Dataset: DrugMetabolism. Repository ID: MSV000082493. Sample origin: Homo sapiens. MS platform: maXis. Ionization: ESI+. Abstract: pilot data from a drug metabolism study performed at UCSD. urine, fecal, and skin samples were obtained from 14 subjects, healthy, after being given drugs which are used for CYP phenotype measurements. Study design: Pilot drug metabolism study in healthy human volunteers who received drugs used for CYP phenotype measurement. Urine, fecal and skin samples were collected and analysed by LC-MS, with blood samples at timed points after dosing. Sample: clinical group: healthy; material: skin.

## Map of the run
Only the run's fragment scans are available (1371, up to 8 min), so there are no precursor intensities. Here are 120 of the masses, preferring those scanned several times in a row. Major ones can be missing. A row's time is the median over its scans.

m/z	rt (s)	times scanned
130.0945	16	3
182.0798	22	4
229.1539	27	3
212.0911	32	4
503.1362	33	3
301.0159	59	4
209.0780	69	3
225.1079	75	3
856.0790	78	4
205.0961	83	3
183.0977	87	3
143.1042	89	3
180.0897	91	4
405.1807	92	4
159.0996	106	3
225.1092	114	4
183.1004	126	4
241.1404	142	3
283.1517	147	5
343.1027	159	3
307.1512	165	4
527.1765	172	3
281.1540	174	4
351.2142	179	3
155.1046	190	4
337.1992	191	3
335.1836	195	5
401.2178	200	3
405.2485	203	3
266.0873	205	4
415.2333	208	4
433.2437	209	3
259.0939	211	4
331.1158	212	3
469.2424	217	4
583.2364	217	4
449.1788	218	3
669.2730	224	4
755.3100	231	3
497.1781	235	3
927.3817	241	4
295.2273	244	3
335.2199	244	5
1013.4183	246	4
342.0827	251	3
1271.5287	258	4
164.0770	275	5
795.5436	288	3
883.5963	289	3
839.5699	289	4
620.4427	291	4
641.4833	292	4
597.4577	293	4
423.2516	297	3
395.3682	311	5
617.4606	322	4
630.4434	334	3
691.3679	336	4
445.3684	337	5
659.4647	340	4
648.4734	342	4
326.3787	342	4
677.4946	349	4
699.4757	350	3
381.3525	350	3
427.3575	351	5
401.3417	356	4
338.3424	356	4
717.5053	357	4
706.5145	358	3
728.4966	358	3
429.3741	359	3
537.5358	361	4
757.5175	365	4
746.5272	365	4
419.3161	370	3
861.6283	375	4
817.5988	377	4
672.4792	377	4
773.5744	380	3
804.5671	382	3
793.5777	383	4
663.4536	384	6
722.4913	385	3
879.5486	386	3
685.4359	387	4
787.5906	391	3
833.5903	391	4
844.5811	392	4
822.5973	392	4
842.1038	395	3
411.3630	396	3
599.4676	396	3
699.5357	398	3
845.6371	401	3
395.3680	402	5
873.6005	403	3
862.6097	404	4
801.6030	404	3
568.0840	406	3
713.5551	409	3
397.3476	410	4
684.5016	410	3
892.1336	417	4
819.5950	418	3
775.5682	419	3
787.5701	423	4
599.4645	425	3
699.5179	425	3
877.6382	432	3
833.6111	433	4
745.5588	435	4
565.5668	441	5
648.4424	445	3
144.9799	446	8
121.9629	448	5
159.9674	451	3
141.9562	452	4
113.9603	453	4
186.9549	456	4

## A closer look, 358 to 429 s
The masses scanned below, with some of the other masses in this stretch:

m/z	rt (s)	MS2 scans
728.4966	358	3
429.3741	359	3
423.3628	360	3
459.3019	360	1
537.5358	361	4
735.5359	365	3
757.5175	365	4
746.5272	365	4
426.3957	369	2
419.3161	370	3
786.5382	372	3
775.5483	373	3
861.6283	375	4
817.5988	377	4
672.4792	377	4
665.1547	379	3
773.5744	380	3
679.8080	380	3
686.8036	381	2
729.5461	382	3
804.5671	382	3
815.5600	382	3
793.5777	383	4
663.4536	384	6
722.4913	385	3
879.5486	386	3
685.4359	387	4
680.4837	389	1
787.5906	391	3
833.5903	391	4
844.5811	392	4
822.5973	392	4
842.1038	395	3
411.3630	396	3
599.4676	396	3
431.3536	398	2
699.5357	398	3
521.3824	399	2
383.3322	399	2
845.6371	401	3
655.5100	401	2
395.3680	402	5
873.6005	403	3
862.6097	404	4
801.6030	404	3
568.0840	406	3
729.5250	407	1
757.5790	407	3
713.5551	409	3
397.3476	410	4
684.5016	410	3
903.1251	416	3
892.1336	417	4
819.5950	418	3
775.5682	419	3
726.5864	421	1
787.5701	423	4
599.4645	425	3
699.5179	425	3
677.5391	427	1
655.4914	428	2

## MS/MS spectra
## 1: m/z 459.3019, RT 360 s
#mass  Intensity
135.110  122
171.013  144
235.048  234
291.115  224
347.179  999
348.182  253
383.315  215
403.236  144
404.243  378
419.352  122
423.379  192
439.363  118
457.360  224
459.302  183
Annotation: Tentative composition C30H39N2O2+. A better scan would help confirm this.

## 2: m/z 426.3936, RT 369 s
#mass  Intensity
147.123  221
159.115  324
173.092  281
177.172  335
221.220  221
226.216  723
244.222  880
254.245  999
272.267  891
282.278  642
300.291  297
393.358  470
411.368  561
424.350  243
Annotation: Tentative composition C26H52NO3+. Confidence 0.57.
Fragment ions:
  159.115 C12H15+
  226.216 C14H28NO+
  254.245 C16H32NO+
  282.278 C18H36NO+
  300.291 C18H38NO2+

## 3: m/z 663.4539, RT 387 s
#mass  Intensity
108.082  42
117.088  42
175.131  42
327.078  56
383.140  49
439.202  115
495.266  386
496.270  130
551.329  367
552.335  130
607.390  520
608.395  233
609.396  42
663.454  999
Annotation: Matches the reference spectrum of Tris(2,4-di-tert-butylphenyl)phosphate. Formula C42H63O4P, ion [M+H]+, structure CC(C)(C)c1ccc(OP(=O)(Oc2ccc(C(C)(C)C)cc2C(C)(C)C)Oc2ccc(C(C)(C)C)cc2C(C)(C)C)c(C(C)(C)C)c1. Belongs to Organic acids and derivatives > Organic phosphoric acids and derivatives.
Fragment ions:
  383.140 C22H24O4P+
  439.202 C26H32O4P+
  495.266 C30H40O4P+
  551.329 C34H48O4P+
  607.390 C38H56O4P+
  663.454 C42H64O4P+ (precursor)

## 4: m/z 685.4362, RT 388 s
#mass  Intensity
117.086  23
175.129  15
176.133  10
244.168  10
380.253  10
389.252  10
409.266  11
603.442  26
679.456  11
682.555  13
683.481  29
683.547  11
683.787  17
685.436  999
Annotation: Comes out with scan 3, and the two masses fit one molecule, C42H63O4P, as [M+H]+ there and [M+Na]+ here. So this ion is probably C42H63NaO4P+.

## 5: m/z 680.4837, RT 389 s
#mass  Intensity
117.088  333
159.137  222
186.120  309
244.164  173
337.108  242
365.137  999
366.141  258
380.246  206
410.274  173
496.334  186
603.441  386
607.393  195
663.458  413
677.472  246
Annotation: Comes out with scan 3, and together they fit one molecule, C42H63O4P, as [M+H]+ there and [M+NH4]+ here. So this ion is probably C42H67NO4P+.

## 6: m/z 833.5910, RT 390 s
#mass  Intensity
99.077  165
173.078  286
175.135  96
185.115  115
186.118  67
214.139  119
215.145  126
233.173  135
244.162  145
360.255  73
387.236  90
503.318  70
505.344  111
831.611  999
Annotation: Tentative composition C48H83NO8P+. What was isolated is the M+1 isotope of that ion.

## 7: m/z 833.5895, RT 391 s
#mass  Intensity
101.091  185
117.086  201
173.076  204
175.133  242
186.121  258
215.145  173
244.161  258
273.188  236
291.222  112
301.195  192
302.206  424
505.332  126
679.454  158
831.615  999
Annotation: Tentative composition C48H83NO8P+. What was isolated is the M+1 isotope of that ion.

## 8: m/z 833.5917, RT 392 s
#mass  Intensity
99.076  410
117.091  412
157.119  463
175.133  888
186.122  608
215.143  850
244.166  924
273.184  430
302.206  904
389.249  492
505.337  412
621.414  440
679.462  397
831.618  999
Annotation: Tentative composition C48H83NO8P+. What was isolated is the M+1 isotope of that ion. Confidence 0.63.

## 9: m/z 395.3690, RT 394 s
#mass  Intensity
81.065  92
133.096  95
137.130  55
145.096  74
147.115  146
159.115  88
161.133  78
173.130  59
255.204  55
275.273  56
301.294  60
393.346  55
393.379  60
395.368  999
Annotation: Tentative composition C29H47+. A better scan would help confirm this.

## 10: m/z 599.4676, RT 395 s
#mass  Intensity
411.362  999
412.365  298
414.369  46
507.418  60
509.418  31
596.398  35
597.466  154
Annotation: Ion C38H63O5+, likely [M+H]+ of C38H62O5; structure open. Confidence 0.75.
Fragment ions:
  411.362 C29H47O+
  507.418 C35H55O2+
Candidates for C38H62O5 [M+H]+, with the chance of each:
  0.18 CCC(CCC(C)C1CCC2C3C(=O)C=C4CC(OC(=O)CCCCCCCC(=O)O)CCC4(C)C3CCC12C)C(C)C (in silico)
  0.82 something else

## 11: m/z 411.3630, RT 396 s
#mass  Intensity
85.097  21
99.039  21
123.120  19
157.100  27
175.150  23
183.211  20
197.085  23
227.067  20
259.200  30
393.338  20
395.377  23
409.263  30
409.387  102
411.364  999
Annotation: Tentative composition C29H47O+. A better scan would help confirm this.

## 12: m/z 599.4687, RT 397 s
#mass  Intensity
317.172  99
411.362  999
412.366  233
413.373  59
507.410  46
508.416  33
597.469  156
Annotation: Ion C38H63O5+, likely [M+H]+ of C38H62O5; structure open. A better scan would help confirm this. Confidence 0.73.
Fragment ions:
  317.172 C19H25O4+
  411.362 C29H47O+
  413.373 C29H49O+
Candidates for C38H62O5 [M+H]+, with the chance of each:
  0.13 CCC(CCC(C)C1CCC2C3C(=O)C=C4CC(OC(=O)CCCCCCCC(=O)O)CCC4(C)C3CCC12C)C(C)C (in silico)
  0.87 something else

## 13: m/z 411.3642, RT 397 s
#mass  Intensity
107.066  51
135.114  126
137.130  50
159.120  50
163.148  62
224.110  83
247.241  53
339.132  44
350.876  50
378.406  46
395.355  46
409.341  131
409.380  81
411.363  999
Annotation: Tentative composition C29H47O+. A better scan would help confirm this.

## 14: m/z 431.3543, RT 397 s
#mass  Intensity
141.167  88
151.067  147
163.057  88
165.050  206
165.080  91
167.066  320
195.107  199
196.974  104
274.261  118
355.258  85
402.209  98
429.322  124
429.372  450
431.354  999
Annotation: Tentative composition C28H47O3+. A better scan would help confirm this. Some main peaks are unassigned, so the spectrum may be mixed.

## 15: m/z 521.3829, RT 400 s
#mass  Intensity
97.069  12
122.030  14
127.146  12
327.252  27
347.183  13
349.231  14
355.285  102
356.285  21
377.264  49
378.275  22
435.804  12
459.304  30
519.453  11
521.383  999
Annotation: Tentative composition C29H54NaO6+.
Fragment ions:
  127.146 C9H19+
  349.231 C19H34NaO4+
  355.285 C21H39O4+
  377.264 C21H38NaO4+
  521.383 C29H54NaO6+ (precursor)

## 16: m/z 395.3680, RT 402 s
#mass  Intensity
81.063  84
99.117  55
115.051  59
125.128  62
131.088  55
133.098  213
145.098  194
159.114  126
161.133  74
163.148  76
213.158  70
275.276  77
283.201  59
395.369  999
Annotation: Tentative composition C29H47+. A better scan would help confirm this.

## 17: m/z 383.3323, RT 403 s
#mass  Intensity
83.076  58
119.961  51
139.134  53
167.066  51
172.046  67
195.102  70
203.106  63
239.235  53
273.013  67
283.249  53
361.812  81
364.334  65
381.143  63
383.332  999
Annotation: Tentative composition C27H43O+. A better scan would help confirm this.

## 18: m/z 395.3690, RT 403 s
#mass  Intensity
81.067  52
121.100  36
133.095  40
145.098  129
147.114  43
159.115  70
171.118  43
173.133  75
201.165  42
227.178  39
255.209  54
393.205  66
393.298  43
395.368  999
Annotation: Tentative composition C29H47+. A better scan would help confirm this.

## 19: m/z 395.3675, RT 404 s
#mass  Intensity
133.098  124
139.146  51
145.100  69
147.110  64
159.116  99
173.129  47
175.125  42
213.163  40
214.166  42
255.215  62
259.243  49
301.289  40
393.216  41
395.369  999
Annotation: No formula scored well. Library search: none.

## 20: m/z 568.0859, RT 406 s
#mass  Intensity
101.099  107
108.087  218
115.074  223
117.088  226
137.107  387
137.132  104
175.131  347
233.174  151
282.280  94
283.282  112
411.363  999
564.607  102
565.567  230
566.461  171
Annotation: By mass alone: 137.132 C10H17+, 137.107 C8H13N2+. No formula scored well. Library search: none.

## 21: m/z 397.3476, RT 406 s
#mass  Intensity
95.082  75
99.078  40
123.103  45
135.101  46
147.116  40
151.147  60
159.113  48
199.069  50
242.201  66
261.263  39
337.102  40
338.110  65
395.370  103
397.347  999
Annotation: Tentative composition C28H45O+. A better scan would help confirm this.

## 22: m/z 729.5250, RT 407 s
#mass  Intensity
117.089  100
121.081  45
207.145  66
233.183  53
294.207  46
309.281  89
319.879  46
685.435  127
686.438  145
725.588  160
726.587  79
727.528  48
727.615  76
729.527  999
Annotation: No formula scored well. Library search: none.

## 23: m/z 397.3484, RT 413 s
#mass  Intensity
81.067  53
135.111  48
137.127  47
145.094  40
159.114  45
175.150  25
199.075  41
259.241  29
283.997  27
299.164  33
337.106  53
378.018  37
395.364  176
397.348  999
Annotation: Tentative composition C28H45O+. A better scan would help confirm this.

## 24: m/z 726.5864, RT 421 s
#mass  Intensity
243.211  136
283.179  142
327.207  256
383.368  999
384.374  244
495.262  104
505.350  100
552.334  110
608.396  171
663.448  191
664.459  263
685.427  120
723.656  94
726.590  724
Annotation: Formula candidates: C42H80NO8+ 0.15. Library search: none.

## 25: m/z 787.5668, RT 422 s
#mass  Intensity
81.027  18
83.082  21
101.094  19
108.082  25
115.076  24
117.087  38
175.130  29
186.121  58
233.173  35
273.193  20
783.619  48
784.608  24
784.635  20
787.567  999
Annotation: By mass alone: 108.082 C7H10N+. No formula scored well. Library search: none.

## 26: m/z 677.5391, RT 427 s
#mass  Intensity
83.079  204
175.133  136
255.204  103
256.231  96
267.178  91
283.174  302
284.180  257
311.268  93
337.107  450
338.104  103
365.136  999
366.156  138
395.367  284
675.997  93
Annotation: No formula scored well. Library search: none.

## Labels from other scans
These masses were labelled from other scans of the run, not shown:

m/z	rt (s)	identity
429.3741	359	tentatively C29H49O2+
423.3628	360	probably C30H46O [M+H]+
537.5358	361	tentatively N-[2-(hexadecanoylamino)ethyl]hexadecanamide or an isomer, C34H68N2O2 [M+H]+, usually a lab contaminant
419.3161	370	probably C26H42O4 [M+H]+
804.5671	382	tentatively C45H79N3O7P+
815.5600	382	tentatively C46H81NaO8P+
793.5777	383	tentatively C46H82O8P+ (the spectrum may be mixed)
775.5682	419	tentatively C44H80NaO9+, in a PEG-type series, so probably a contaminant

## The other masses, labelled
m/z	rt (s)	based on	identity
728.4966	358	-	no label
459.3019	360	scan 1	tentatively C30H39N2O2+
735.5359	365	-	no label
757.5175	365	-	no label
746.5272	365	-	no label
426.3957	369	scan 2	tentatively C26H52NO3+
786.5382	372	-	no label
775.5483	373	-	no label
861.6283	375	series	likely an ethoxylated polymer, in a series with steps of C2H4O
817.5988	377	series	likely an ethoxylated polymer, in a series with steps of C2H4O
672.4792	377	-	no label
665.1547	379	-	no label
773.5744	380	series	likely an ethoxylated polymer, in a series with steps of C2H4O
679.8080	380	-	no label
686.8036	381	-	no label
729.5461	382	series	likely an ethoxylated polymer, in a series with steps of C2H4O
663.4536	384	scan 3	putatively Tris(2,4-di-tert-butylphenyl)phosphate, C42H63O4P [M+H]+, usually a lab contaminant
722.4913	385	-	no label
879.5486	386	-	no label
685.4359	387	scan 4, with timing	probably [M+Na]+ of the molecule that gives 663.4536 (putatively Tris(2,4-di-tert-butylphenyl)phosphate), usually a lab contaminant
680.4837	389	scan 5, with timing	probably [M+NH4]+ of the molecule that gives 663.4536 (putatively Tris(2,4-di-tert-butylphenyl)phosphate), usually a lab contaminant
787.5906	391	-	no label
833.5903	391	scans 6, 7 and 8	perhaps an isotope peak of C48H83NO8P+
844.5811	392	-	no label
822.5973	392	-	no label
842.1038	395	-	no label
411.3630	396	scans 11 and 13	tentatively C29H47O+
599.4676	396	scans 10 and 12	probably C38H62O5 [M+H]+
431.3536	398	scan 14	tentatively C28H47O3+ (the spectrum may be mixed)
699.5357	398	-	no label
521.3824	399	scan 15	tentatively C29H54NaO6+
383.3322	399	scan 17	tentatively C27H43O+
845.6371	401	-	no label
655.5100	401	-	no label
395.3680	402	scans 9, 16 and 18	tentatively C29H47+
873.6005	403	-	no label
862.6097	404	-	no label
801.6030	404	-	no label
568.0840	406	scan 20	no label
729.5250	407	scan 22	no label
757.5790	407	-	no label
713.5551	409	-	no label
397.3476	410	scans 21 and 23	tentatively C28H45O+
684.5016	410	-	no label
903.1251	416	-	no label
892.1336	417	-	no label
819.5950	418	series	likely an ethoxylated polymer, in a series with steps of C2H4O
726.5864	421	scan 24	no label
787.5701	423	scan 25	no label
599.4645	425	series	likely an ethoxylated polymer, in a series with steps of C2H4O
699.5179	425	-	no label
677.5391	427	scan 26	no label
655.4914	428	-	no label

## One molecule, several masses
- At 384 s, 3 masses probably come from one molecule, putatively Tris(2,4-di-tert-butylphenyl)phosphate (C42H63O4P), usually a lab contaminant: 663.4536 [M+H]+, 685.4359 [M+Na]+ and 680.4837 [M+NH4]+.